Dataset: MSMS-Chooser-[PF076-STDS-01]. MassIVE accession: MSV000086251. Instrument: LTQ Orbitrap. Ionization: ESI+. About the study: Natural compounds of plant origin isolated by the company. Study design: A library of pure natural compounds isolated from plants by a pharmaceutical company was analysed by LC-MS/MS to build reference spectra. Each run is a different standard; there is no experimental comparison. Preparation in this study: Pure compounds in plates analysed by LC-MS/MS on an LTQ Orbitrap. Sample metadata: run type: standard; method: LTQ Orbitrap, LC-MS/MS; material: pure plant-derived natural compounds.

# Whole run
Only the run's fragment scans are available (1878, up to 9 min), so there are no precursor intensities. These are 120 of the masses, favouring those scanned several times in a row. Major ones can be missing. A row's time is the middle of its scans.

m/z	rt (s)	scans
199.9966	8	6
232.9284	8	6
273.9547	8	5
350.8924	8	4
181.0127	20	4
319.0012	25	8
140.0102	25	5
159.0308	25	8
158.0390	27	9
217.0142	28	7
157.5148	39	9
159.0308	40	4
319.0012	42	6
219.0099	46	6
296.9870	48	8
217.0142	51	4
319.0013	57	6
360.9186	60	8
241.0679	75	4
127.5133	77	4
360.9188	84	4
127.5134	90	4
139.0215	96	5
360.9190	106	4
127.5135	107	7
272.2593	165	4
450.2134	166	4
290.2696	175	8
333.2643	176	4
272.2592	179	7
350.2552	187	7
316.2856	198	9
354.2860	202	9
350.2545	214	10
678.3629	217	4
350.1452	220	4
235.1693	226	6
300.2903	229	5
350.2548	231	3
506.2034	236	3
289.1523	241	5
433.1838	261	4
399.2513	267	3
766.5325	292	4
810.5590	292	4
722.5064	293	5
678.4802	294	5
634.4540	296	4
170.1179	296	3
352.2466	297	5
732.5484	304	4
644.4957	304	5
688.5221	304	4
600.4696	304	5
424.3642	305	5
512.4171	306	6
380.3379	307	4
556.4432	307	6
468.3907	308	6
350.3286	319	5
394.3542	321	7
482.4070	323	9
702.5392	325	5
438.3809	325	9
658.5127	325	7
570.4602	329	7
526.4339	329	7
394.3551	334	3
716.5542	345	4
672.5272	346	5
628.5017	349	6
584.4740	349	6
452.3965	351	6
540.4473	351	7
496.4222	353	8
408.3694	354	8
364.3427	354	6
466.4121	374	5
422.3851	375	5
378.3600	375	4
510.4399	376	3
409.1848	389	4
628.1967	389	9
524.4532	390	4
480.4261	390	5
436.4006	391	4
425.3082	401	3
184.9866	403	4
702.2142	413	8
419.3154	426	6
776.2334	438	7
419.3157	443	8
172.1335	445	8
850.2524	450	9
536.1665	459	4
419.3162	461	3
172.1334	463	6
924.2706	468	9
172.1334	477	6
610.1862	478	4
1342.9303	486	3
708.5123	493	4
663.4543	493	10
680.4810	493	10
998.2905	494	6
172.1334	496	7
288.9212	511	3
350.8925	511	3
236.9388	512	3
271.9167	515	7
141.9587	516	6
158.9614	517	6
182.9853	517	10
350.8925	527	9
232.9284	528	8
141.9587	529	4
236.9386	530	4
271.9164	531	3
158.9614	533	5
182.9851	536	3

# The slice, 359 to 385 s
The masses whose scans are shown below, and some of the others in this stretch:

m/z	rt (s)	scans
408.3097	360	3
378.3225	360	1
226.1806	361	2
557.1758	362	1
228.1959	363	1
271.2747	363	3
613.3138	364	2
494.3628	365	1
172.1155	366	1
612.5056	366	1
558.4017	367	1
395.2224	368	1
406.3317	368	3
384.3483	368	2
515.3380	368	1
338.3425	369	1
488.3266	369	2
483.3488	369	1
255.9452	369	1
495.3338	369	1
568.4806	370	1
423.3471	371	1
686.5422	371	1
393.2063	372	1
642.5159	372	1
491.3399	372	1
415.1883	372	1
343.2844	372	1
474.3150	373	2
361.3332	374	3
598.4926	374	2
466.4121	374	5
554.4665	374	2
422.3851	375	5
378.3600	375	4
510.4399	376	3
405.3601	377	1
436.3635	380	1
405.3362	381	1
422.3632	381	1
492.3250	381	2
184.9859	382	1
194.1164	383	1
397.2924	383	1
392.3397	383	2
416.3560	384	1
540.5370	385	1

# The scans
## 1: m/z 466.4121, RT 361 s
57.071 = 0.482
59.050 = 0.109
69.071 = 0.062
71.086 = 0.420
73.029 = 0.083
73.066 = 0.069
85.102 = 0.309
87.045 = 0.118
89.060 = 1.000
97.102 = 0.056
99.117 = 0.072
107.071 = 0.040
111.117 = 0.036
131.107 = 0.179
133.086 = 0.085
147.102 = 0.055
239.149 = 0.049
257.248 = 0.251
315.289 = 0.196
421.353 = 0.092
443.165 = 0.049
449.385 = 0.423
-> C25H56NO6+; most likely C25H52O6 as [M+NH4]+. No structure assigned. Likely class: Organooxygen compounds.
Annotated peaks: 57.071 = C4H9+; 59.050 = C3H7O+; 69.071 = C5H9+; 71.086 = C5H11+; 73.029 = C3H5O2+; 73.066 = C4H9O+; 85.102 = C6H13+; 87.045 = C4H7O2+; 97.102 = C7H13+; 99.117 = C7H15+; 131.107 = C7H15O2+; 147.102 = C7H15O3+; 239.149 = C10H23O6+; 421.353 = C23H49O6+; 449.385 = C25H53O6+
Chance of each structure for C25H52O6 [M+NH4]+: CCCCCCCCCCCCOCCOCCOCCOCCOCCOC(C)C, p=0.48; CCCCCCCCCCCCCCCOCCOCCOCCOCCOCCO, p=0.11; CCCCCCCCCCCCOCCOCCOCCOCCOCCOCCC (in silico), p=0.03; none of these, p=0.38

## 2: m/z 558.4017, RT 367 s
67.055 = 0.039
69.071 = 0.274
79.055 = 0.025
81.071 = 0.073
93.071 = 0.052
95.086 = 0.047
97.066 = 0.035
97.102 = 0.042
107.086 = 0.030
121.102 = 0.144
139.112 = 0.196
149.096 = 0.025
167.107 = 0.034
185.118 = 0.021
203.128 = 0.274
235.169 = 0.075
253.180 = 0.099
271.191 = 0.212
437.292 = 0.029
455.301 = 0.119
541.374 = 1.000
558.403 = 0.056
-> Precursor loses NH3 to 541.374. Formula candidates: C30H56NO8+, score 0.72. Top candidate: [M+NH4]+ of C30H52O8. Assuming C30H56NO8+: assigned product ions: 541.374 C30H53O8+, 455.301 C25H43O7+, 271.191 C15H27O4+, 253.180 C15H25O3+, 235.169 C15H23O2+, 203.128 C10H19O4+, 139.112 C9H15O+, 121.102 C9H13+, 97.102 C7H13+, 95.086 C7H11+, 93.071 C7H9+, 81.071 C6H9+, 69.071 C5H9+.

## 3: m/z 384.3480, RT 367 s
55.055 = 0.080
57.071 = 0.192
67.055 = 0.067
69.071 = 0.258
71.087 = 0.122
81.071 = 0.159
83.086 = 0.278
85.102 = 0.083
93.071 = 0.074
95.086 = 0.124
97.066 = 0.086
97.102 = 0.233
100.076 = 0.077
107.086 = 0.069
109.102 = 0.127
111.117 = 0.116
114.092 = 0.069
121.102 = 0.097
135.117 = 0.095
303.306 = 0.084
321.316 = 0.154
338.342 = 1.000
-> C23H46NO3+; most likely C23H45NO3 as [M+H]+. No structure assigned.
Annotated peaks: 55.055 = C4H7+; 57.071 = C4H9+; 67.055 = C5H7+; 69.071 = C5H9+; 71.087 = C5H11+; 81.071 = C6H9+; 83.086 = C6H11+; 85.102 = C6H13+; 93.071 = C7H9+; 95.086 = C7H11+; 97.066 = C6H9O+; 97.102 = C7H13+; 100.076 = C5H10NO+; 107.086 = C8H11+; 109.102 = C8H13+; 111.117 = C8H15+; 114.092 = C6H12NO+; 121.102 = C9H13+; 135.117 = C10H15+; 303.306 = C22H39+; 321.316 = C22H41O+; 338.342 = C22H44NO+

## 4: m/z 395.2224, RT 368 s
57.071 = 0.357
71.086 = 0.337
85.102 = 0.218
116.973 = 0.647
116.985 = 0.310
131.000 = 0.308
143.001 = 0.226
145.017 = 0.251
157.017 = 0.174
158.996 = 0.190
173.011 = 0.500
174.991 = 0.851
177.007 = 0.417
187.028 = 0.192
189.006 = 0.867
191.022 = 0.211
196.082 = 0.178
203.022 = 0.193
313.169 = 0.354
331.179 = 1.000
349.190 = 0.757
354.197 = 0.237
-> Low-mass fragments fit 85.102 C6H13+, 71.086 C5H11+, 57.071 C4H9+.

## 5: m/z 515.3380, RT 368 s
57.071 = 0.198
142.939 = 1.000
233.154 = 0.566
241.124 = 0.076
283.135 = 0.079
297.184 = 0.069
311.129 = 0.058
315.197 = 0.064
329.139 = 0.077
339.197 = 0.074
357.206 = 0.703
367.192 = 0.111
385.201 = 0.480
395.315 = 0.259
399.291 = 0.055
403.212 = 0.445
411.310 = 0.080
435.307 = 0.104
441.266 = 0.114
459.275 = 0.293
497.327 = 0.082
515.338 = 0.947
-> Ion formula probably C31H47O6+.
Annotated peaks: 57.071 = C4H9+; 233.154 = C15H21O2+; 241.124 = C16H17O2+; 283.135 = C18H19O3+; 297.184 = C20H25O2+; 315.197 = C20H27O3+; 329.139 = C19H21O5+; 339.197 = C22H27O3+; 357.206 = C22H29O4+; 385.201 = C23H29O5+; 395.315 = C24H43O4+; 399.291 = C26H39O3+; 403.212 = C23H31O6+; 411.310 = C24H43O5+; 441.266 = C27H37O5+; 459.275 = C27H39O6+; 497.327 = C31H45O5+; 515.338 = C31H47O6+ precursor

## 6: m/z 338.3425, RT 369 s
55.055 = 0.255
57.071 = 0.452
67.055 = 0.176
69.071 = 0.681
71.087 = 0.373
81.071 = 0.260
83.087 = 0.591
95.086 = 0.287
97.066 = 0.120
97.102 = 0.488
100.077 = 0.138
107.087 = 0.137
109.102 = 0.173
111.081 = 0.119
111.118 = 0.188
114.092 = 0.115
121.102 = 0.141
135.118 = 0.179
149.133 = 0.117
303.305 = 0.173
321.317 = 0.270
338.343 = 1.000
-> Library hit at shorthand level: FA 22:1 amide | C22H43NO | [M+H]+.
Annotated peaks: 55.055 = C4H7+; 57.071 = C4H9+; 67.055 = C5H7+; 69.071 = C5H9+; 71.087 = C5H11+; 81.071 = C6H9+; 83.087 = C6H11+; 95.086 = C7H11+; 97.066 = C6H9O+; 97.102 = C7H13+; 100.077 = C5H10NO+; 107.087 = C8H11+; 109.102 = C8H13+; 111.081 = C7H11O+; 111.118 = C8H15+; 114.092 = C6H12NO+; 121.102 = C9H13+; 135.118 = C10H15+; 149.133 = C11H17+; 303.305 = C22H39+; 321.317 = C22H41O+; 338.343 = C22H44NO+ precursor

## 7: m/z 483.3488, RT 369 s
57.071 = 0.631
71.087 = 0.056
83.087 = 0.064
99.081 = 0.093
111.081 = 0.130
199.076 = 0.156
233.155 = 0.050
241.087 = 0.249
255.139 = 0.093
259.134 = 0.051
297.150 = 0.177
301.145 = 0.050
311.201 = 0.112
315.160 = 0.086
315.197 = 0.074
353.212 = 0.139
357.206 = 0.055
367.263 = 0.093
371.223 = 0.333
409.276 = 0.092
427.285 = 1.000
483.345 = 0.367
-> Ion formula probably C31H47O4+.
Annotated peaks: 57.071 = C4H9+; 71.087 = C5H11+; 83.087 = C6H11+; 99.081 = C6H11O+; 111.081 = C7H11O+; 199.076 = C13H11O2+; 233.155 = C15H21O2+; 241.087 = C15H13O3+; 255.139 = C17H19O2+; 259.134 = C16H19O3+; 297.150 = C19H21O3+; 301.145 = C18H21O4+; 311.201 = C21H27O2+; 315.160 = C19H23O4+; 315.197 = C20H27O3+; 353.212 = C23H29O3+; 357.206 = C22H29O4+; 367.263 = C25H35O2+; 371.223 = C23H31O4+; 409.276 = C27H37O3+; 427.285 = C27H39O4+; 483.345 = C31H47O4+ precursor

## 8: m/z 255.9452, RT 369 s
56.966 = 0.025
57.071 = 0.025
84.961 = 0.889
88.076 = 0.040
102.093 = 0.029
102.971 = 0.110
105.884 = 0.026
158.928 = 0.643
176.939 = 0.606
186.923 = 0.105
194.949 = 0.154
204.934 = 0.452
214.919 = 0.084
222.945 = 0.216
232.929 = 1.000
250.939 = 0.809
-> Reads as inorganic or metal-containing ion.

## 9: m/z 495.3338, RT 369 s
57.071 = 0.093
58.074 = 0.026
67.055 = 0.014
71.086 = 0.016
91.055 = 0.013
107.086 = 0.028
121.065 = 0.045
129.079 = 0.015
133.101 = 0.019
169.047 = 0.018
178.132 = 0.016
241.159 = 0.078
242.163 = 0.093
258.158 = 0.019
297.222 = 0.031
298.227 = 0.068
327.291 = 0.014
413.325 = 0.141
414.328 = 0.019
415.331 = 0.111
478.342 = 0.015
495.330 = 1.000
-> Low-mass fragments fit 107.086 C8H11+, 91.055 C7H7+, 71.086 C5H11+, 67.055 C5H7+, 57.071 C4H9+.

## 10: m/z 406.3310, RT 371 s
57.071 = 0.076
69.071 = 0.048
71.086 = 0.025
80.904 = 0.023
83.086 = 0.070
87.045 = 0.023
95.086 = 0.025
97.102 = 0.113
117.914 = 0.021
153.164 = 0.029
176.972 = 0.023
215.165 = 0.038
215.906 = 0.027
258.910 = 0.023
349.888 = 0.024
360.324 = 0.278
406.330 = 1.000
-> Appears at about the same time as scan 3, and the two masses fit one molecule, C23H45NO3, as [M+H]+ there and [M+Na]+ here. Without that clue: Ion formula probably C25H44NO3+. This scan alone may not settle the call.
Annotated peaks: 57.071 = C4H9+; 69.071 = C5H9+; 71.086 = C5H11+; 83.086 = C6H11+; 87.045 = C4H7O2+; 95.086 = C7H11+; 97.102 = C7H13+; 153.164 = C11H21+; 215.165 = C12H23O3+; 406.330 = C25H44NO3+ precursor

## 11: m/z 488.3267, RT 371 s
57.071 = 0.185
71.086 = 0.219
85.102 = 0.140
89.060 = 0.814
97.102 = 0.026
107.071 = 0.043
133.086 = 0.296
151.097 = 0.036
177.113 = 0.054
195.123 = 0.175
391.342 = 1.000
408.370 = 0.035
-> [M+NH4]+ of C22H46O8S; probably CCCCCCCCCCCCCCOCCOCCOCCOCCOS(=O)(=O)O or a near isomer. Likely class: Organic sulfuric acids and derivatives.
Annotated peaks: 57.071 = C4H9+; 71.086 = C5H11+; 85.102 = C6H13+; 89.060 = C4H9O2+; 107.071 = C4H11O3+; 133.086 = C6H13O3+; 177.113 = C8H17O4+; 195.123 = C8H19O5+; 391.342 = C22H47O5+

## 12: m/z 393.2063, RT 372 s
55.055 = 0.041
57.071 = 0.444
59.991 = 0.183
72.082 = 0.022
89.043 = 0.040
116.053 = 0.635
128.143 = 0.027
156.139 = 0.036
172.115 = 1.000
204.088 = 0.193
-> C18H37N2OS3+; most likely C18H36N2OS3 as [M+H]+. No structure assigned.
Annotated peaks: 55.055 = C4H7+; 57.071 = C4H9+; 59.991 = CH2NS+; 116.053 = C5H10NS+; 172.115 = C9H18NS+; 204.088 = C9H18NS2+
Chance of each structure for C18H36N2OS3 [M+H]+: CCCCN(CCCC)C(=O)SSC(=S)N(CCCC)CCCC (in silico), p=0.16; CCCCN(CCCC)C(=S)S(=O)C(=S)N(CCCC)CCCC (in silico), p=0.03; none of these, p=0.81

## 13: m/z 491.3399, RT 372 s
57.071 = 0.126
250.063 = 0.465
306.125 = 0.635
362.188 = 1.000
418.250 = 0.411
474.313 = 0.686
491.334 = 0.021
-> Ion formula probably C28H48N2O3P+. Another ion of the same compound would help confirm this.
Annotated peaks: 57.071 = C4H9+; 250.063 = C12H13NO3P+; 306.125 = C16H21NO3P+; 362.188 = C20H29NO3P+; 418.250 = C24H37NO3P+; 474.313 = C28H45NO3P+

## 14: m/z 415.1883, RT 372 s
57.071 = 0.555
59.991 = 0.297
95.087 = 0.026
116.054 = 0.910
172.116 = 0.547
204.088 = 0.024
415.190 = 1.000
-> Elutes with scan 12, and together they fit one molecule, C18H36N2OS3, as [M+H]+ there and [M+Na]+ here. The ion is then C18H36N2NaOS3+.
Annotated peaks: 57.071 = C4H9+; 59.991 = CH2NS+; 116.054 = C5H10NS+; 172.116 = C9H18NS+; 415.190 = C18H36N2NaOS3+ precursor

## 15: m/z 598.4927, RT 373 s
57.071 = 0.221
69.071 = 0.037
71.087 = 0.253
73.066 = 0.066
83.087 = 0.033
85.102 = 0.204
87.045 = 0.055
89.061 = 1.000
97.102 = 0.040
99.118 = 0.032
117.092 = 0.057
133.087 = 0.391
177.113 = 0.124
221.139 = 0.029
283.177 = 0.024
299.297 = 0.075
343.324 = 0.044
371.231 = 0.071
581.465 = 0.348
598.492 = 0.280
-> [M+NH4]+ of C31H64O9; a weak lead is CCCCCCCCCCCCCCCOCCOCCOCCOCCOCCOCCOCCOCCO or something close to it.
Annotated peaks: 57.071 = C4H9+; 71.087 = C5H11+; 73.066 = C4H9O+; 85.102 = C6H13+; 87.045 = C4H7O2+; 117.092 = C6H13O2+; 299.297 = C19H39O2+; 371.231 = C16H35O9+; 581.465 = C31H65O9+; 598.492 = C31H68NO9+ precursor

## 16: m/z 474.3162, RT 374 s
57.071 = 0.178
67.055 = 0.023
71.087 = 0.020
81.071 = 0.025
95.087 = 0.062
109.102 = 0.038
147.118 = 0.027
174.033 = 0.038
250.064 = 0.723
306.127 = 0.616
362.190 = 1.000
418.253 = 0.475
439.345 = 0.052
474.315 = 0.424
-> Ion formula probably C28H45NO3P+. Likely class: Benzene and substituted derivatives.
Annotated peaks: 57.071 = C4H9+; 95.087 = C7H11+; 306.127 = C16H21NO3P+; 362.190 = C20H29NO3P+; 418.253 = C24H37NO3P+; 474.315 = C28H45NO3P+ precursor
Chance of each structure for C28H44NO3P [M+H]+: CC(C)(C)c1ccc(OP(N)(=O)Oc2ccc(C(C)(C)C)cc2C(C)(C)C)c(C(C)(C)C)c1 (in silico), p=0.18; none of these, p=0.82

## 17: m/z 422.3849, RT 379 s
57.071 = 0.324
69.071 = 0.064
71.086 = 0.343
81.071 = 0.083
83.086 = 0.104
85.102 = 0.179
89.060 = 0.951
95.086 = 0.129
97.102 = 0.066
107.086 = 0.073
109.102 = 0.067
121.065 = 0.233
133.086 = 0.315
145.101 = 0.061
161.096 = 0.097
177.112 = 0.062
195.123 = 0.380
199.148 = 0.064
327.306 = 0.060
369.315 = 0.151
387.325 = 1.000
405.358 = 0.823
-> Ion formula probably C23H52NO5+.
Annotated peaks: 57.071 = C4H9+; 69.071 = C5H9+; 71.086 = C5H11+; 81.071 = C6H9+; 83.086 = C6H11+; 85.102 = C6H13+; 95.086 = C7H11+; 97.102 = C7H13+; 107.086 = C8H11+; 109.102 = C8H13+; 121.065 = C8H9O+; 145.101 = C11H13+; 195.123 = C8H19O5+; 405.358 = C23H49O5+
Chance of each structure for C23H48O5 [M+NH4]+: 2-[2-[2-(2-pentadecoxyethoxy)ethoxy]ethoxy]ethanol, CCCCCCCCCCCCCCCOCCOCCOCCOCCO, p=0.38; none of these, p=0.62

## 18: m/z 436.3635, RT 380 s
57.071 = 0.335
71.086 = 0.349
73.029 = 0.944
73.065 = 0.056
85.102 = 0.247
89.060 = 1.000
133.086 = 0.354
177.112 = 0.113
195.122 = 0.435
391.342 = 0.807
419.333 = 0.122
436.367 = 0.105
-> C23H50NO6+; most likely C23H46O6 as [M+NH4]+. No structure assigned.
Annotated peaks: 57.071 = C4H9+; 71.086 = C5H11+; 73.029 = C3H5O2+; 73.065 = C4H9O+; 85.102 = C6H13+; 195.122 = C8H19O5+; 391.342 = C22H47O5+; 436.367 = C23H50NO6+ precursor
Chance of each structure for C23H46O6 [M+NH4]+: CCCCCCCCCCCCCCOCCOCCOCCOCCOC=O (in silico), p=0.21; none of these, p=0.79

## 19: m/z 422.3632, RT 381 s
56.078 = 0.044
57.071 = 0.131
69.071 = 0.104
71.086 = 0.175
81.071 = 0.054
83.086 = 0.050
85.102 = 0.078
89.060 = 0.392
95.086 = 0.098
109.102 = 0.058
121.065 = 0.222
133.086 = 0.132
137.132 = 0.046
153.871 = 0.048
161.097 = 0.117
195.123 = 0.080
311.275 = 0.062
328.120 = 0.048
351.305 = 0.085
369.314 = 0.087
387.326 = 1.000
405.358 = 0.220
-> Ion formula probably C26H48NO3+.
Annotated peaks: 57.071 = C4H9+; 69.071 = C5H9+; 71.086 = C5H11+; 81.071 = C6H9+; 83.086 = C6H11+; 85.102 = C6H13+; 95.086 = C7H11+; 109.102 = C8H13+; 121.065 = C8H9O+; 137.132 = C10H17+; 161.097 = C11H13O+; 311.275 = C23H35+; 351.305 = C26H39+; 369.314 = C26H41O+; 387.326 = C26H43O2+

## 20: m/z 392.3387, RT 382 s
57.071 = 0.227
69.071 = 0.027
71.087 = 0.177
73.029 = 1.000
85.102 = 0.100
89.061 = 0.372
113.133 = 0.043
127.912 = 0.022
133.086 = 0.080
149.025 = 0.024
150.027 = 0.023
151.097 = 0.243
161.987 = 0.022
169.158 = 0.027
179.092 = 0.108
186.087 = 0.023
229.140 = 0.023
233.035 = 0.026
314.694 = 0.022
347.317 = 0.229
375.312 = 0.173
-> C21H46NO5+; most likely C21H42O5 as [M+NH4]+. No structure assigned.
Annotated peaks: 57.071 = C4H9+; 71.087 = C5H11+; 73.029 = C3H5O2+; 85.102 = C6H13+; 113.133 = C8H17+; 151.097 = C6H15O4+; 179.092 = C7H15O5+; 347.317 = C20H43O4+; 375.312 = C21H43O5+
Chance of each structure for C21H42O5 [M+NH4]+: CCCCCCCCCCCCCCOCCOCCOCCOC=O (in silico), p=0.17; none of these, p=0.83

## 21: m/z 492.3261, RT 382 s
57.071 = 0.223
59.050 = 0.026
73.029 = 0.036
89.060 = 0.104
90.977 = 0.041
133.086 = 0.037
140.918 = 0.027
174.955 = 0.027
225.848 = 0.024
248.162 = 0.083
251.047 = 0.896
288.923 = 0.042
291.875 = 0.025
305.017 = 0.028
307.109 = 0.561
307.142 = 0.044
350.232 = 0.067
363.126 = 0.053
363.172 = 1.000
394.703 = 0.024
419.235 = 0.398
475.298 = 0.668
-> [M+NH4]+ of C28H43O4P; best candidate, uncertain: bis(2,4-ditert-butylphenyl) hydrogen phosphate, CC(C)(C)c1ccc(OP(=O)(O)Oc2ccc(C(C)(C)C)cc2C(C)(C)C)c(C(C)(C)C)c1.
Annotated peaks: 57.071 = C4H9+; 251.047 = C12H12O4P+; 307.109 = C16H20O4P+; 363.172 = C20H28O4P+; 419.235 = C24H36O4P+; 475.298 = C28H44O4P+
Chance of each structure for C28H43O4P [M+NH4]+: bis(2,4-ditert-butylphenyl) hydrogen phosphate, CC(C)(C)c1ccc(OP(=O)(O)Oc2ccc(C(C)(C)C)cc2C(C)(C)C)c(C(C)(C)C)c1, p=0.62; bis(2,6-ditert-butylphenyl) hydrogen phosphate, CC(C)(C)c1cccc(C(C)(C)C)c1OP(=O)(O)Oc1c(C(C)(C)C)cccc1C(C)(C)C, p=0.04; bis(3,5-ditert-butylphenyl) hydrogen phosphate, CC(C)(C)c1cc(OP(=O)(O)Oc2cc(C(C)(C)C)cc(C(C)(C)C)c2)cc(C(C)(C)C)c1, p=0.03; none of these, p=0.31

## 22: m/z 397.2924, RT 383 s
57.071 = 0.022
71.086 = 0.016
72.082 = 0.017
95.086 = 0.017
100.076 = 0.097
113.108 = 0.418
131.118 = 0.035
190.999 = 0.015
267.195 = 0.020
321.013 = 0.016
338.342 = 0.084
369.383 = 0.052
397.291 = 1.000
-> Elutes with scan 20, and the two masses fit one molecule, C21H42O5, as [M+NH4]+ there and [M+Na]+ here. The ion is then C21H42NaO5+.

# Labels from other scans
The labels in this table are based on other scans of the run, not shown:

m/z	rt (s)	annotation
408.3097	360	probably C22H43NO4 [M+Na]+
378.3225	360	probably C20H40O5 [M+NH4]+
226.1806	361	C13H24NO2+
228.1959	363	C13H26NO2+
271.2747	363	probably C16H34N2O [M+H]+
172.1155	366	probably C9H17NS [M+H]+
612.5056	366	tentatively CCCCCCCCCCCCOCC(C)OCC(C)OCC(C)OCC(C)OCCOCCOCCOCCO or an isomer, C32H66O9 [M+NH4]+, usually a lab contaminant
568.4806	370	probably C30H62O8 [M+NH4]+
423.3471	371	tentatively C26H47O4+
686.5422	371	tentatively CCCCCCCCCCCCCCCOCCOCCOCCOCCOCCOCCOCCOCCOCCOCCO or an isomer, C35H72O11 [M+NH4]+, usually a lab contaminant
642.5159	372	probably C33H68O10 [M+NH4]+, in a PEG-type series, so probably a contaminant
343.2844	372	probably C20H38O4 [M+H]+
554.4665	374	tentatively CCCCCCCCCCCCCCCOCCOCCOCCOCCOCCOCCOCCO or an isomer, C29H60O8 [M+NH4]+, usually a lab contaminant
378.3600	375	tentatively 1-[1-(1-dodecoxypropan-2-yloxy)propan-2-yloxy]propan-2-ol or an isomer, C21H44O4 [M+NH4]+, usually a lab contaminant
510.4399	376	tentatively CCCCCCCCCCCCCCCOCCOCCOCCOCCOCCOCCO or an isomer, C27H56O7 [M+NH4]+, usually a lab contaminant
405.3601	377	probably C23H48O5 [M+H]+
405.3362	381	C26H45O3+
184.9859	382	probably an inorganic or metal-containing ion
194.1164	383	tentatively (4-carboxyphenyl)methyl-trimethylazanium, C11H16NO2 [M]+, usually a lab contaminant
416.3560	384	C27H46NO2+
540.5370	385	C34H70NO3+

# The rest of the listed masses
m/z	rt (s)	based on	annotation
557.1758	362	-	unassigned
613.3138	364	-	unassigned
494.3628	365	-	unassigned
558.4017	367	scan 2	unassigned
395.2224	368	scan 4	unassigned
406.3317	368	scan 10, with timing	tentatively C25H44NO3+, though it may just be [M+Na]+ of the molecule that gives 384.3483 (C23H45NO3)
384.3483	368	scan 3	probably C23H45NO3 [M+H]+
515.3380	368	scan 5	tentatively C31H47O6+
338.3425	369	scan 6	putatively FA 22:1 amide, C22H43NO [M+H]+, usually a lab contaminant
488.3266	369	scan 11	likely CCCCCCCCCCCCCCOCCOCCOCCOCCOS(=O)(=O)O or an isomer, C22H46O8S [M+NH4]+, usually a lab contaminant
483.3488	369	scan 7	tentatively C31H47O4+
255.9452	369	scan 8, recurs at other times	probably an inorganic or metal-containing ion (perhaps background, or a peak's tail)
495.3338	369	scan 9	unassigned
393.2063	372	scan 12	probably C18H36N2OS3 [M+H]+
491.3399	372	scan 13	tentatively C28H48N2O3P+
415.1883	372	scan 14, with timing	probably [M+Na]+ of the molecule that gives 393.2063 (C18H36N2OS3)
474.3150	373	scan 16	tentatively C28H45NO3P+
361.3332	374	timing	probably [M+H]+ of the molecule that gives 378.3600 (C21H44O4), usually a lab contaminant
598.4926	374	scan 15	tentatively CCCCCCCCCCCCCCCOCCOCCOCCOCCOCCOCCOCCOCCO or an isomer, C31H64O9 [M+NH4]+, usually a lab contaminant
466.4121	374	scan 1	probably C25H52O6 [M+NH4]+, in a PEG-type series, so probably a contaminant
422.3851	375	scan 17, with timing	probably [M+NH4]+ of the molecule that gives 405.3601 (C23H48O5)
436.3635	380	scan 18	probably C23H46O6 [M+NH4]+
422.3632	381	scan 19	tentatively C26H48NO3+
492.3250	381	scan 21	tentatively bis(2,4-ditert-butylphenyl) hydrogen phosphate, C28H43O4P [M+NH4]+, usually a lab contaminant
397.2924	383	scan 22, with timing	probably [M+Na]+ of the molecule that gives 392.3397 (C21H42O5)
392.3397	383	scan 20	probably C21H42O5 [M+NH4]+

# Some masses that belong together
- At 372 s, 2 masses probably come from one molecule, C18H36N2OS3: 393.2063 [M+H]+ and 415.1883 [M+Na]+.
- At 375 s, 2 masses probably come from one molecule, tentatively 1-[1-(1-dodecoxypropan-2-yloxy)propan-2-yloxy]propan-2-ol or an isomer (C21H44O4), usually a lab contaminant: 378.3600 [M+NH4]+ and 361.3332 [M+H]+.
- At 377 s, 2 masses probably come from one molecule, C23H48O5: 405.3601 [M+H]+ and 422.3851 [M+NH4]+.
- At 383 s, 2 masses probably come from one molecule, C21H42O5: 392.3397 [M+NH4]+ and 397.2924 [M+Na]+.